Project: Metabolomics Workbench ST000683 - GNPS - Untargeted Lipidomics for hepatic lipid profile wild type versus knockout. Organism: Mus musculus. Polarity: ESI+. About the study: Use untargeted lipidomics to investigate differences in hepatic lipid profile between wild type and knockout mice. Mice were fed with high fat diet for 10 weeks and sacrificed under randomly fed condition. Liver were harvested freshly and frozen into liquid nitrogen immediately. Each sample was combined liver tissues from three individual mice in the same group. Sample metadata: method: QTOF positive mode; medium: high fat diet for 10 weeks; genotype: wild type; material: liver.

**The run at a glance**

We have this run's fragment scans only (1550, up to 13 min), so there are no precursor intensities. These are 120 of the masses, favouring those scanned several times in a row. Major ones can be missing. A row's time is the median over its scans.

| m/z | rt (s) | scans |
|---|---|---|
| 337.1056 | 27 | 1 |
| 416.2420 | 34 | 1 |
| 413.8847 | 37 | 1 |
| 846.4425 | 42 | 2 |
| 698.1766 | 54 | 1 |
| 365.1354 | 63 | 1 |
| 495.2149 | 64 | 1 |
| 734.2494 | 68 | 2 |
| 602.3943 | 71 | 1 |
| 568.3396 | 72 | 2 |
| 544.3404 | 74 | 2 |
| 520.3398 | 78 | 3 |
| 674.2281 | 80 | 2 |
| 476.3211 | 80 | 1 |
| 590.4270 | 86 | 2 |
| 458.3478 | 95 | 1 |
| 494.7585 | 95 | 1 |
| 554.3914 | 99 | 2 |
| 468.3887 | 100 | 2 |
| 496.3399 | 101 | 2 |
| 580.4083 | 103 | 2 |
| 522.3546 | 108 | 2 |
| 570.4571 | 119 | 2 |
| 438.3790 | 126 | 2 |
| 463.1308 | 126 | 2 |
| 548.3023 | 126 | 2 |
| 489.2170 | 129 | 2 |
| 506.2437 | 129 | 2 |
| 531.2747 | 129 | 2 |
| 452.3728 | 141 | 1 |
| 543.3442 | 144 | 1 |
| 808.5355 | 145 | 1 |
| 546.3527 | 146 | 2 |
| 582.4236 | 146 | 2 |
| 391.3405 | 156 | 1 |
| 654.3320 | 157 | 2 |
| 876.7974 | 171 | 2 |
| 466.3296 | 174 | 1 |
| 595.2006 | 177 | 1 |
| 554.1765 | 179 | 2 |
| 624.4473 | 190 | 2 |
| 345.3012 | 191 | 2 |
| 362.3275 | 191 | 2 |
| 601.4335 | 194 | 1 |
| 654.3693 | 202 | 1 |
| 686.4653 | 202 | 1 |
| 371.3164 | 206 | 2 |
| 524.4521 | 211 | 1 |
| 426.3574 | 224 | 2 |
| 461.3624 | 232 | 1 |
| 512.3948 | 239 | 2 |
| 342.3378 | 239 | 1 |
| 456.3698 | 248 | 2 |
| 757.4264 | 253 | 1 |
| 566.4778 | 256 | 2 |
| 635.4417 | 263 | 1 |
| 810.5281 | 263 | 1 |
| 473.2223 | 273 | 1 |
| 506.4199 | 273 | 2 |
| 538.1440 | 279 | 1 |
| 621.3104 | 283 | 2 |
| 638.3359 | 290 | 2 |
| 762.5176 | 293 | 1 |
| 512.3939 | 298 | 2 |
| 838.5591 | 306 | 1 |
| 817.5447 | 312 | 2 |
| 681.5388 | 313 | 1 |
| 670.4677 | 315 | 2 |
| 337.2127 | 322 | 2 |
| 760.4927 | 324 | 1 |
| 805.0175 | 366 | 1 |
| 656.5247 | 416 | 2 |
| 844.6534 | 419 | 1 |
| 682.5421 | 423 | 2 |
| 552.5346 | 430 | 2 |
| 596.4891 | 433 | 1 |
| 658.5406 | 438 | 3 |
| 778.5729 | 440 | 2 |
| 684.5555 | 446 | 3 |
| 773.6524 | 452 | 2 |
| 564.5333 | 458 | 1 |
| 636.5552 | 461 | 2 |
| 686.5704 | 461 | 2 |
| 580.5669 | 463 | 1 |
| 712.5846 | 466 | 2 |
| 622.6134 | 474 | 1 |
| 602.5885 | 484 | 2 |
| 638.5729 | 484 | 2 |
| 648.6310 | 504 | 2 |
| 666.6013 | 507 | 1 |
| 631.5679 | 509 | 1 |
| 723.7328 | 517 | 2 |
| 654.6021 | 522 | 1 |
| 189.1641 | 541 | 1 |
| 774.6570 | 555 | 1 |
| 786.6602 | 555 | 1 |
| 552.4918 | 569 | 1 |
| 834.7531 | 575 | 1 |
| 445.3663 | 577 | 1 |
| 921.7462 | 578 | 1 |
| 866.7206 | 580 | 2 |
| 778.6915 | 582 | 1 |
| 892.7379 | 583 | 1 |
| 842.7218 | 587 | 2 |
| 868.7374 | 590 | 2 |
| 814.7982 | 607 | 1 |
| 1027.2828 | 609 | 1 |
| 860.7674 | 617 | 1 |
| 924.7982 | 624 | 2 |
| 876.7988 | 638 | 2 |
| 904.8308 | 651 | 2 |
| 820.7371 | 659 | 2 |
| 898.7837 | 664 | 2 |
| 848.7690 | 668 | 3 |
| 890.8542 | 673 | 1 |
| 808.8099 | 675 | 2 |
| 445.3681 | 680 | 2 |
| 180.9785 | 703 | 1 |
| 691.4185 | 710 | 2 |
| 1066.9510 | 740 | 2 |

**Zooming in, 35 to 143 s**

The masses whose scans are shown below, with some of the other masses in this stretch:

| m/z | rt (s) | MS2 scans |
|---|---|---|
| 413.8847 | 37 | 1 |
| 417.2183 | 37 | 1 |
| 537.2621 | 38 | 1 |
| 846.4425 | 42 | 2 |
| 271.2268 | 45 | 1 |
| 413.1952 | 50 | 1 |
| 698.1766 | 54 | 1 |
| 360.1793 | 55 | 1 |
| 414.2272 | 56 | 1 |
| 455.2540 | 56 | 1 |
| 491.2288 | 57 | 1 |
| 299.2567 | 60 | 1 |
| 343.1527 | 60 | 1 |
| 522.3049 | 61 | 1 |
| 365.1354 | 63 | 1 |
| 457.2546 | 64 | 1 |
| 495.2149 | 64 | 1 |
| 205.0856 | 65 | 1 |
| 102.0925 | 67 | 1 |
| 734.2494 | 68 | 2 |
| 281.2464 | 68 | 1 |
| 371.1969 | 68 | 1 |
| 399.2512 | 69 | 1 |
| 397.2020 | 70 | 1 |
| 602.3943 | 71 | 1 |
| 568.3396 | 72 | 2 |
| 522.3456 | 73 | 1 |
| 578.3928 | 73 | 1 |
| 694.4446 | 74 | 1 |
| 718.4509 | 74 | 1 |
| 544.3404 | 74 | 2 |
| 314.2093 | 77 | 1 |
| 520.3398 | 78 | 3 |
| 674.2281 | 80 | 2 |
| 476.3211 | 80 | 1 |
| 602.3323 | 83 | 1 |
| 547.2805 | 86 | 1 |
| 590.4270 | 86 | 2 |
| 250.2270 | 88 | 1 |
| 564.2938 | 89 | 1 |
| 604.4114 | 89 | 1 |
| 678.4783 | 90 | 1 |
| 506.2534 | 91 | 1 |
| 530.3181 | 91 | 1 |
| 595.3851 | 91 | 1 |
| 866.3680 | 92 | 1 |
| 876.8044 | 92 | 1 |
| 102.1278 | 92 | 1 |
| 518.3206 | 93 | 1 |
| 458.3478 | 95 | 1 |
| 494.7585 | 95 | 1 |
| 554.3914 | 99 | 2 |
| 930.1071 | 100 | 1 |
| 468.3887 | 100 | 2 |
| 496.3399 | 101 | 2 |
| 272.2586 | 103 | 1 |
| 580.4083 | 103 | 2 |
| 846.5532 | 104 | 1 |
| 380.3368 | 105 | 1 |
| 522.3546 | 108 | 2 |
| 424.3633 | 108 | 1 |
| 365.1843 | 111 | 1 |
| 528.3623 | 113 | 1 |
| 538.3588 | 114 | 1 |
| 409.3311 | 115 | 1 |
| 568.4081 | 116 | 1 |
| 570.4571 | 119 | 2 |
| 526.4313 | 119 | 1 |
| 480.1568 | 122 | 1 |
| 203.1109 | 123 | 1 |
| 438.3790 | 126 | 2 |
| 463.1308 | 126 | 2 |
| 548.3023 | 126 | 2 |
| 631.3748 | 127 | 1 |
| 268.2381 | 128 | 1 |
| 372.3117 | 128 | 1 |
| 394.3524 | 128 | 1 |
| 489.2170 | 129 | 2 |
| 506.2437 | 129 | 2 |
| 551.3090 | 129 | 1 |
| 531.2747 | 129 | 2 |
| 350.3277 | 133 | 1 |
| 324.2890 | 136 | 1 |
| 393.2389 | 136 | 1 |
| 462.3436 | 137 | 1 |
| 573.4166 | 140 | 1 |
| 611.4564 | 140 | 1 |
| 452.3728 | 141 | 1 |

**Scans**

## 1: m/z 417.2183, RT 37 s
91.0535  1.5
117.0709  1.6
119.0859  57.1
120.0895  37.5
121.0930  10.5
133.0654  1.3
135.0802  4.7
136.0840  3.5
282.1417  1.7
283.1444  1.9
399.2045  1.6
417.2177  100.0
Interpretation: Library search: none. Candidate ion formulas, none certain: C26H29N2O3+, score 0.23. Small ions: 119.0859 C9H11+.

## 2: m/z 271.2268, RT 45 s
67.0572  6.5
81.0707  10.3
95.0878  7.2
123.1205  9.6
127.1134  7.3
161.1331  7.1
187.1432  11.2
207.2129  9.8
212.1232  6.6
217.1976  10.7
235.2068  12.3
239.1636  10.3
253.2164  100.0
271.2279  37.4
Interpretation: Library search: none. Candidate ion formulas, none certain: C16H31O3+, score 0.90. If C16H31O3+: fragments: 253.2164 C16H29O2+, 235.2068 C16H27O+, 81.0707 C6H9+. Losses from the precursor: H2O to 253.2164, 2 H2O to 235.2068.

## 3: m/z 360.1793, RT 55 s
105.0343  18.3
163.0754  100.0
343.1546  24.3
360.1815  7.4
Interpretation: [M+NH4]+ of C20H22O5; a weak lead is Di(propylene glycol) dibenzoate, CC(COCC(C)OC(=O)c1ccccc1)OC(=O)c1ccccc1 or something close to it.
Fragment ions:
- m/z 105.0343 C7H5O+
- m/z 163.0754 C10H11O2+ loss of C10H15NO3
- m/z 343.1546 C20H23O5+ loss of NH3
- m/z 360.1815 C20H26NO5+ precursor
Candidates for C20H22O5 [M+NH4]+, with the chance of each:
- Di(propylene glycol) dibenzoate, CC(COCC(C)OC(=O)c1ccccc1)OC(=O)c1ccccc1, p=40%
- 3-(3-benzoyloxypropoxy)propyl benzoate, O=C(OCCCOCCCOC(=O)c1ccccc1)c1ccccc1, p=8%
- 2-(2-benzoyloxypropoxy)propyl benzoate, CC(COC(=O)c1ccccc1)OCC(C)OC(=O)c1ccccc1, p=4%
- 2-(1-benzoyloxypropan-2-yloxy)propyl benzoate, CC(COC(=O)c1ccccc1)OC(C)COC(=O)c1ccccc1, p=3%
- none of these, p=45%

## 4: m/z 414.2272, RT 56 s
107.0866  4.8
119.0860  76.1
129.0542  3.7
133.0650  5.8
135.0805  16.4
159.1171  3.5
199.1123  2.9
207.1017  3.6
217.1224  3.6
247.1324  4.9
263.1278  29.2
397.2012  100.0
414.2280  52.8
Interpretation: C24H32NO5+; most likely C24H28O5 as [M+NH4]+. No structure assigned.
Fragment ions:
- m/z 107.0866 C8H11+
- m/z 119.0860 C9H11+
- m/z 133.0650 C9H9O+
- m/z 135.0805 C9H11O+
- m/z 247.1324 C15H19O3+ loss of C9H13NO2
- m/z 263.1278 C15H19O4+ loss of C9H13NO
- m/z 397.2012 C24H29O5+ loss of NH3
- m/z 414.2280 C24H32NO5+ precursor

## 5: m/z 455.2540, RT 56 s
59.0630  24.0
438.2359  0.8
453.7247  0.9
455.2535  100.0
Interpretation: Ion formula C26H35N2O5+; adduct and structure open. Another ion of the same compound would help confirm this.

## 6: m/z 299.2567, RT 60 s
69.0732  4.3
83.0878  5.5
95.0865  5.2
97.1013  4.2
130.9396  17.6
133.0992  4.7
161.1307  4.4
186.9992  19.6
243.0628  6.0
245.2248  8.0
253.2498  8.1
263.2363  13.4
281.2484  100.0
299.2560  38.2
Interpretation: C18H35O3+; most likely C18H34O3 as [M+H]+. No structure assigned. This scan alone may not settle the call.
Fragment ions:
- m/z 95.0865 C7H11+
- m/z 97.1013 C7H13+
- m/z 263.2363 C18H31O+ loss of 2 H2O
- m/z 281.2484 C18H33O2+ loss of H2O
- m/z 299.2560 C18H35O3+ precursor
Candidates for C18H34O3 [M+H]+, with the chance of each:
- 10-Oxooctadecanoic acid, CCCCCCCCC(=O)CCCCCCCCC(=O)O, p=10%
- 12-Oxooctadecanoic acid, CCCCCCC(=O)CCCCCCCCCCC(=O)O, p=6%
- 4-Oxooctadecanoic acid, CCCCCCCCCCCCCCC(=O)CCC(=O)O, p=3%
- none of these, p=81%

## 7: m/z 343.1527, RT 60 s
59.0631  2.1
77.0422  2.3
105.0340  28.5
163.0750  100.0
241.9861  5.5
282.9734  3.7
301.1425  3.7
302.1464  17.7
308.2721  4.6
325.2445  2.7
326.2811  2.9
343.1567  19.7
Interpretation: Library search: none. Candidate ion formulas, none certain: C20H23O5+, score 0.67. If C20H23O5+: peaks explained: 163.0750 C10H11O2+, 105.0340 C7H5O+.

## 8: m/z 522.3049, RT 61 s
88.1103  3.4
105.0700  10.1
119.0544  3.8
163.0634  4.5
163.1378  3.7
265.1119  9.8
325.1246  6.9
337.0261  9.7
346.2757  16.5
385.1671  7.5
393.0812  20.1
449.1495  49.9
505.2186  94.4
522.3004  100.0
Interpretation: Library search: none. No confident formula. Losses from the precursor: C6H8O6 to 346.2757. Small ions: 105.0700 C8H9+.

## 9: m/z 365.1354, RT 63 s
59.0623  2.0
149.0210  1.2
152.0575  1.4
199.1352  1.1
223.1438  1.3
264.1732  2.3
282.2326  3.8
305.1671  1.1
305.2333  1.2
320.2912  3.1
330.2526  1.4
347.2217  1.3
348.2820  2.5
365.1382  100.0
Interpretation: Ion formula C20H22NaO5+; adduct and structure open. Another ion of the same compound would help confirm this.

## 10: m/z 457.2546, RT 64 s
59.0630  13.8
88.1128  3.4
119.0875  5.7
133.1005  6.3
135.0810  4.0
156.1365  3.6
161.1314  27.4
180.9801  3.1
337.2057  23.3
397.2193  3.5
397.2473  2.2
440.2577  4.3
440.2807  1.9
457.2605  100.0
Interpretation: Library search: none. No confident formula. Small ions: 135.0810 C9H11O+, 88.1128 C5H14N+.

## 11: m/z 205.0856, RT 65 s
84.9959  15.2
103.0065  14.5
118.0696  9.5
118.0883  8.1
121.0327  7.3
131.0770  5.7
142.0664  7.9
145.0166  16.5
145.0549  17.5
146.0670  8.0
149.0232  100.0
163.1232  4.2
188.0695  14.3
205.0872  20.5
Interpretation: Tentatively Monobutyl phthalate, CCCCOC(=O)c1ccccc1C(=O)O (C12H14O4, [M+H-H2O]+). Class: Benzene and substituted derivatives.
Fragment ions:
- m/z 149.0232 C8H5O3+ loss of C4H8
- m/z 205.0872 C12H13O3+ precursor
Candidates for C12H14O4 [M+H-H2O]+, with the chance of each:
- Monobutyl phthalate, CCCCOC(=O)c1ccccc1C(=O)O, p=64%
- Diethyl phthalate, CCOC(=O)c1ccccc1C(=O)OCC, p=4%
- none of these, p=32%

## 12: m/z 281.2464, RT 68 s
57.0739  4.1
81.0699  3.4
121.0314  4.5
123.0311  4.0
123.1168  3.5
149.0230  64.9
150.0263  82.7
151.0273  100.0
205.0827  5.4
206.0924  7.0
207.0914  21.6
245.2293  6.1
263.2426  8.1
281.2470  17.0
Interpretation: Tentative composition C18H33O2+. This spectrum alone may not be enough to confirm it. Much of the strong signal is not assigned to this ion.

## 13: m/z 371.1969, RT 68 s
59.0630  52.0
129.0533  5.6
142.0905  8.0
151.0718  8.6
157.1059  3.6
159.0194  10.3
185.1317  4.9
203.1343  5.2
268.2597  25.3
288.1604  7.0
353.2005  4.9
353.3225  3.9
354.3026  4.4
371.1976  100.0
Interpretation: Tentative composition C21H27N2O4+. Another ion of the same compound would help confirm this.

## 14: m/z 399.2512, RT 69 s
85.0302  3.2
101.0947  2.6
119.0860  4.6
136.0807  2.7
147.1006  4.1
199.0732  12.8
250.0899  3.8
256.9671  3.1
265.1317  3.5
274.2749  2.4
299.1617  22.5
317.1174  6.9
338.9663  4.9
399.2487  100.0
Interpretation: [M+H]+ of C18H39O7P; probably Tri(butoxyethyl)phosphate, CCCCOCCOP(=O)(OCCOCCCC)OCCOCCCC or a near isomer.

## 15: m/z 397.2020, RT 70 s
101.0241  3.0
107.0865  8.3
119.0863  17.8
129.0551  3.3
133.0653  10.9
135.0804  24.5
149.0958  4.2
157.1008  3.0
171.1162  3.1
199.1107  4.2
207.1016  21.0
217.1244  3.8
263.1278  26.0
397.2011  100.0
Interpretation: Tentative composition C24H29O5+.
Fragment ions:
- m/z 101.0241 C4H5O3+
- m/z 107.0865 C8H11+
- m/z 119.0863 C9H11+
- m/z 129.0551 C6H9O3+
- m/z 133.0653 C9H9O+
- m/z 135.0804 C9H11O+
- m/z 149.0958 C10H13O+
- m/z 157.1008 C12H13+
- m/z 171.1162 C13H15+
- m/z 199.1107 C14H15O+ loss of C10H14O4
- m/z 207.1016 C12H15O3+ loss of C12H14O2
- m/z 263.1278 C15H19O4+ loss of C9H10O
- m/z 397.2011 C24H29O5+ precursor
Candidates for C24H30O6 [M+H-H2O]+, with the chance of each:
- Dimethyldibenzylidene sorbitol, Cc1ccc(C2OC3COC(c4ccc(C)c(C)c4)OC3C(C(O)CO)O2)cc1C, p=10%
- Cc1cc(C)cc(C2OC3COC(c4cc(C)cc(C)c4)OC3C(C(O)CO)O2)c1, p=3%
- none of these, p=87%

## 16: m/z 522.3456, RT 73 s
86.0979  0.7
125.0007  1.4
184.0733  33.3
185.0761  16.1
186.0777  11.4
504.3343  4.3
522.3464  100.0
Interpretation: A weak lead: LPC 18:2, C26H50NO7P, [M+H]+. The selected precursor is its M+2 isotope peak.

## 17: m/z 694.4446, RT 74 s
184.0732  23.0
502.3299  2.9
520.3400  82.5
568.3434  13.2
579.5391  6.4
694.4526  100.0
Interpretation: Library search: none. Candidate ion formulas, none certain: C38H65NO8P+, score 0.12.

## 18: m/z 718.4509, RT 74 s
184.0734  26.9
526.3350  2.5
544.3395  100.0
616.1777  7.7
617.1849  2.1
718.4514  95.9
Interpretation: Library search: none. Candidate ion formulas, none certain: C40H64NO10+, score 0.09.

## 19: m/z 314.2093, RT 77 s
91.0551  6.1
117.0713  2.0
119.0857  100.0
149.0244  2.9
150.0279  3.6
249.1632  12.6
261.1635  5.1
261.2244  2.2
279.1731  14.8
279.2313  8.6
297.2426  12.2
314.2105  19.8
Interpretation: C20H28NO2+; most likely C20H24O2 as [M+NH4]+. No structure assigned.
Fragment ions:
- m/z 91.0551 C7H7+
- m/z 119.0857 C9H11+ loss of C11H17NO2
- m/z 249.1632 C19H21+
- m/z 261.1635 C20H21+ loss of 2 H2O + NH3
- m/z 279.1731 C20H23O+ loss of H2O + NH3
- m/z 314.2105 C20H28NO2+ precursor

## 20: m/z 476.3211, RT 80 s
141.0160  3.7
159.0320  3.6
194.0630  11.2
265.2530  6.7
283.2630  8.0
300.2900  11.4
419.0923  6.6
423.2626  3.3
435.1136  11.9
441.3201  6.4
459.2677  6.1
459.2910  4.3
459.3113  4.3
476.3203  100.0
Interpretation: Tentative composition C24H46NO8+.

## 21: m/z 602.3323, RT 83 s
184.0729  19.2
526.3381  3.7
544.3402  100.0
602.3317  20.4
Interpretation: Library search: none. Candidate ion formulas, none certain: C33H48NO9+, score 0.15.

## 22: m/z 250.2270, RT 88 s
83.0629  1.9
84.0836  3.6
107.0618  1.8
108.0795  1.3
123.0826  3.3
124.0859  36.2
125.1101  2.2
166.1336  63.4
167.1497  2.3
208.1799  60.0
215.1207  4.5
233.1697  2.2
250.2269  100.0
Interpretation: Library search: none. No confident formula. Losses from the precursor: C3H6 to 208.1799. Small ions: 166.1336 C9H16N3+.

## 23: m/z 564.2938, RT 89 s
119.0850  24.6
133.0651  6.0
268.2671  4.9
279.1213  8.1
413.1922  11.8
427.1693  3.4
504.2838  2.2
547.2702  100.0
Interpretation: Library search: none. No confident formula. Losses from the precursor: NH3 to 547.2702. Small ions: 119.0850 C9H11+.

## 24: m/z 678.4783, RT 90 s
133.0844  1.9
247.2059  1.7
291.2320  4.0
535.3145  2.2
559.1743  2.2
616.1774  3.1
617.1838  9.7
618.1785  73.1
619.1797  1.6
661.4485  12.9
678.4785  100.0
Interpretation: Tentative composition C35H68NO11+.

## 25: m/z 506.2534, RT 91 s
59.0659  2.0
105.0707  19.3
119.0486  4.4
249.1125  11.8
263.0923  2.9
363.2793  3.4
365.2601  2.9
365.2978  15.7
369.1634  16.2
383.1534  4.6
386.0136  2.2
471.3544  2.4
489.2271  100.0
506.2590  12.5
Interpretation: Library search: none. No confident formula. Losses from the precursor: NH3 to 489.2271. Small ions: 105.0707 C8H9+.

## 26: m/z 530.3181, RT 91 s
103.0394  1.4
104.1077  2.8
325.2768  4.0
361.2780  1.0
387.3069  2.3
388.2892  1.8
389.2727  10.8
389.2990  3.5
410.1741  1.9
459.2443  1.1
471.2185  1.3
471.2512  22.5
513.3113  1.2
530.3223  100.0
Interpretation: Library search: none. No confident formula. Losses from the precursor: C2H8NO4P to 389.2990. Small ions: 104.1077 C5H14NO+, 103.0394 C4H7O3+.

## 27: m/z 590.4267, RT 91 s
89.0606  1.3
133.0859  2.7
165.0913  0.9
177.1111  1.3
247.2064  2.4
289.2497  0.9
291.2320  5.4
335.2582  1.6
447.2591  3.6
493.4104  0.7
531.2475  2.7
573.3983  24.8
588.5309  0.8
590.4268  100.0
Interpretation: [M+NH4]+ of C31H56O9; a weak lead is CCCCCCCCCc1ccc(OCCOCCOCCOCCOCCOCCOCCOCCO)cc1 or something close to it.
Fragment ions:
- m/z 247.2064 C17H27O+
- m/z 291.2320 C19H31O2+
- m/z 447.2591 C22H39O9+ loss of C9H21N
- m/z 573.3983 C31H57O9+ loss of NH3
- m/z 590.4268 C31H60NO9+ precursor
Candidates for C31H56O9 [M+NH4]+, with the chance of each:
- CCCCCCCCCc1ccc(OCCOCCOCCOCCOCCOCCOCCOCCO)cc1, p=42%
- CCCCCCC(C)(C)c1ccc(OCCOCCOCCOCCOCCOCCOCCOCCO)cc1, p=11%
- CCCCC(CCCC)c1ccc(OCCOCCOCCOCCOCCOCCOCCOCCO)cc1, p=4%
- CCC(C)CCC(CC)c1ccc(OCCOCCOCCOCCOCCOCCOCCOCCO)cc1, p=4%
- none of these, p=39%

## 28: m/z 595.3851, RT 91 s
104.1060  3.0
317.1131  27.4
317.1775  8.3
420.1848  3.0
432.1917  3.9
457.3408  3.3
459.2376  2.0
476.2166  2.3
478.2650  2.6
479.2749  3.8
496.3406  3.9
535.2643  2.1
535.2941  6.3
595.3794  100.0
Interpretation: [M+Na]+ of C31H56O9; a weak lead is CCCCCCCCCc1ccc(OCCOCCOCCOCCOCCOCCOCCOCCO)cc1 or something close to it. Another ion of the same compound would help confirm this.

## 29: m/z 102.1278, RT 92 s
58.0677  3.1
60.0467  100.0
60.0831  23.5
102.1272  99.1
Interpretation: Tentative composition C6H16N+.

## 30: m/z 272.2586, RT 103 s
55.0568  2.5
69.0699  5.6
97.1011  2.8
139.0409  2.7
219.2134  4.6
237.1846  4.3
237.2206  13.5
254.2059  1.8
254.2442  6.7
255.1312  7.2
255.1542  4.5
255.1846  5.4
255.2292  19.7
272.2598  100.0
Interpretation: Ion formula C16H34NO2+; adduct and structure open.

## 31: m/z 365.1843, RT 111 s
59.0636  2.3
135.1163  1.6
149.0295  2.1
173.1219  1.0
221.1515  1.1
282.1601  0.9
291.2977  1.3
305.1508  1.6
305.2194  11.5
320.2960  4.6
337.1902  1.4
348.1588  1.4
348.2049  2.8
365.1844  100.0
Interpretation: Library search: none. No confident formula. Losses from the precursor: NH3 to 348.1588, CO to 337.1902.

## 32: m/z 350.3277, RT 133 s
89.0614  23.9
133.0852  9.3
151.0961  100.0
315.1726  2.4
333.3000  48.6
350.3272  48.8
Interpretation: [M+NH4]+ of C19H40O4; a weak lead is 2-[2-(2-tridecoxyethoxy)ethoxy]ethanol, CCCCCCCCCCCCCOCCOCCOCCO or something close to it. Class: Organooxygen compounds.
Fragment ions:
- m/z 151.0961 C6H15O4+ loss of C13H29N
- m/z 333.3000 C19H41O4+ loss of NH3
- m/z 350.3272 C19H44NO4+ precursor

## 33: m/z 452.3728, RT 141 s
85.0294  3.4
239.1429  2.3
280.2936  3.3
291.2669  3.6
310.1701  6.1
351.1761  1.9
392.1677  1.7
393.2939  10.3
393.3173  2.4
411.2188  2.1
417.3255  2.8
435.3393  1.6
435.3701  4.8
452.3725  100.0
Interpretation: Tentative composition C27H50NO4+.

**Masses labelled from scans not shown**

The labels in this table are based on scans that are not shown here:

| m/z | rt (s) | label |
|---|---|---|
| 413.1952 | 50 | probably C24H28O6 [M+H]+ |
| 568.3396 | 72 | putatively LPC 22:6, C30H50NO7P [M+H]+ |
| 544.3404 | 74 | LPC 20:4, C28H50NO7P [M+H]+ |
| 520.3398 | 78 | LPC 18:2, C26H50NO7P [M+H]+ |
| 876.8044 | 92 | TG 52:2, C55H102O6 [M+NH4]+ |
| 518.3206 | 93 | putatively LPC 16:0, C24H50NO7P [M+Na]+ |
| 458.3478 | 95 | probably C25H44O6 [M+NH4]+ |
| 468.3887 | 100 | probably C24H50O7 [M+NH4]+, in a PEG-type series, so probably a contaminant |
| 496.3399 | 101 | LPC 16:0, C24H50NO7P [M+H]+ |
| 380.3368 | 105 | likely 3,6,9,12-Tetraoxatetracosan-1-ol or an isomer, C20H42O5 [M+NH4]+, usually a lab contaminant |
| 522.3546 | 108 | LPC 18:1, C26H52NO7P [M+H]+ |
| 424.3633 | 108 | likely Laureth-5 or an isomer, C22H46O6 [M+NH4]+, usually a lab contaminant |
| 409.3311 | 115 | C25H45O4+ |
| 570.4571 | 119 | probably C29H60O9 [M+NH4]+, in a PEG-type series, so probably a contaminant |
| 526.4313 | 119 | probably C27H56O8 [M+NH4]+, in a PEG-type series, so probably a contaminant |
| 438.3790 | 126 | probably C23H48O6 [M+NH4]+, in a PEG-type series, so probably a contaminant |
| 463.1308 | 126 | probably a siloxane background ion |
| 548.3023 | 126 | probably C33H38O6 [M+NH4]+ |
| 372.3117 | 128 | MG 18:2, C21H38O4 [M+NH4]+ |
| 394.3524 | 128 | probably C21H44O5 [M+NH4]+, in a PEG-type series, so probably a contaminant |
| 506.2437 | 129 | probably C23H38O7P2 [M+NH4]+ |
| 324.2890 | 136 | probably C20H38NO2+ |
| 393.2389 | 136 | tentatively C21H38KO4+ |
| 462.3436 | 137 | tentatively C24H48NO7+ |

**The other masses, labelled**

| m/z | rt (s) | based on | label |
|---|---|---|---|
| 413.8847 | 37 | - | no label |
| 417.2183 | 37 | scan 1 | no label |
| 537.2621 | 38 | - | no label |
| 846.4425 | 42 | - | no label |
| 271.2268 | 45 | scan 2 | no label |
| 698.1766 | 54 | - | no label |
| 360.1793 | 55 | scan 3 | tentatively Di(propylene glycol) dibenzoate or an isomer, C20H22O5 [M+NH4]+, usually a lab contaminant |
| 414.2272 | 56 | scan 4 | probably C24H28O5 [M+NH4]+ |
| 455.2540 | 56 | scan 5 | probably C26H35N2O5+ |
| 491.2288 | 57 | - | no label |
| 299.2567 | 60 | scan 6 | probably C18H34O3 [M+H]+ |
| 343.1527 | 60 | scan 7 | no label |
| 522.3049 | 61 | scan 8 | no label |
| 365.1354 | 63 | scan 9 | probably C20H22NaO5+ |
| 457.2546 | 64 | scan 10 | no label |
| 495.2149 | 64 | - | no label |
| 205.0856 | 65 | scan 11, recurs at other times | tentatively Monobutyl phthalate, C12H14O4 [M+H-H2O]+, usually a lab contaminant (perhaps background, or a peak's tail) |
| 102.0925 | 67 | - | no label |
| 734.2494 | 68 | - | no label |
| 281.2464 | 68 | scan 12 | tentatively C18H33O2+ (the spectrum may be mixed) |
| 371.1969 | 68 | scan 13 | tentatively C21H27N2O4+ |
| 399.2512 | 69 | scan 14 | likely Tri(butoxyethyl)phosphate or an isomer, C18H39O7P [M+H]+, usually a lab contaminant |
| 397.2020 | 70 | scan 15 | tentatively C24H29O5+ |
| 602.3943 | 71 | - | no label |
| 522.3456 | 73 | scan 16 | perhaps an isotope peak of C26H51NO7P+ |
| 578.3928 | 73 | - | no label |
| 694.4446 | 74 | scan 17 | no label |
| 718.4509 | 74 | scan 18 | no label |
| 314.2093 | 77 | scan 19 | probably C20H24O2 [M+NH4]+ |
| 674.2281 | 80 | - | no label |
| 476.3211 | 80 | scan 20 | tentatively C24H46NO8+ |
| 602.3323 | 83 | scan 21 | no label |
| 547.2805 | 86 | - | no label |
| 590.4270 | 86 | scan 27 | tentatively CCCCCCCCCc1ccc(OCCOCCOCCOCCOCCOCCOCCOCCO)cc1 or an isomer, C31H56O9 [M+NH4]+, usually a lab contaminant |
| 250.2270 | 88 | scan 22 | no label |
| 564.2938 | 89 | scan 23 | no label |
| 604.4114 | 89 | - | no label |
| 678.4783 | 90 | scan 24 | tentatively C35H68NO11+ |
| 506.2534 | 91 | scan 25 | no label |
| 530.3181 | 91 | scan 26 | no label |
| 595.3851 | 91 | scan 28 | tentatively CCCCCCCCCc1ccc(OCCOCCOCCOCCOCCOCCOCCOCCO)cc1 or an isomer, C31H56O9 [M+Na]+, usually a lab contaminant |
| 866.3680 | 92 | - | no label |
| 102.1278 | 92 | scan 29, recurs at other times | tentatively C6H16N+ (perhaps background, or a peak's tail) |
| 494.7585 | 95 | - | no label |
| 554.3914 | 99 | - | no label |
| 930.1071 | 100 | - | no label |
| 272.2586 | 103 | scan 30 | probably C16H34NO2+ |
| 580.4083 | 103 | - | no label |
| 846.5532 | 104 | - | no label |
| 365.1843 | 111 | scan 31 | no label |
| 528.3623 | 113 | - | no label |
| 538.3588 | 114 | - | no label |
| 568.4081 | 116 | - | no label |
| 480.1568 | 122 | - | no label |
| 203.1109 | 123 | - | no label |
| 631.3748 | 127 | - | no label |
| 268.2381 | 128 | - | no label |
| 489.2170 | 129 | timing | probably [M+H]+ of the molecule that gives 506.2437 (C23H38O7P2) |
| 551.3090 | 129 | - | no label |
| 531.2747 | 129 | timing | probably [M+H]+ of the molecule that gives 548.3023 (C33H38O6) |
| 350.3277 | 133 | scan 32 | tentatively 2-[2-(2-tridecoxyethoxy)ethoxy]ethanol or an isomer, C19H40O4 [M+NH4]+, usually a lab contaminant |
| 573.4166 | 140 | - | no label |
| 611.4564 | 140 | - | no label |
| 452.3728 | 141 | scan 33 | tentatively C27H50NO4+ |

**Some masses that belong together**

- At 126 s, 2 masses probably come from one molecule, C33H38O6: 548.3023 [M+NH4]+ and 531.2747 [M+H]+.
- At 129 s, 2 masses probably come from one molecule, C23H38O7P2: 506.2437 [M+NH4]+ and 489.2170 [M+H]+.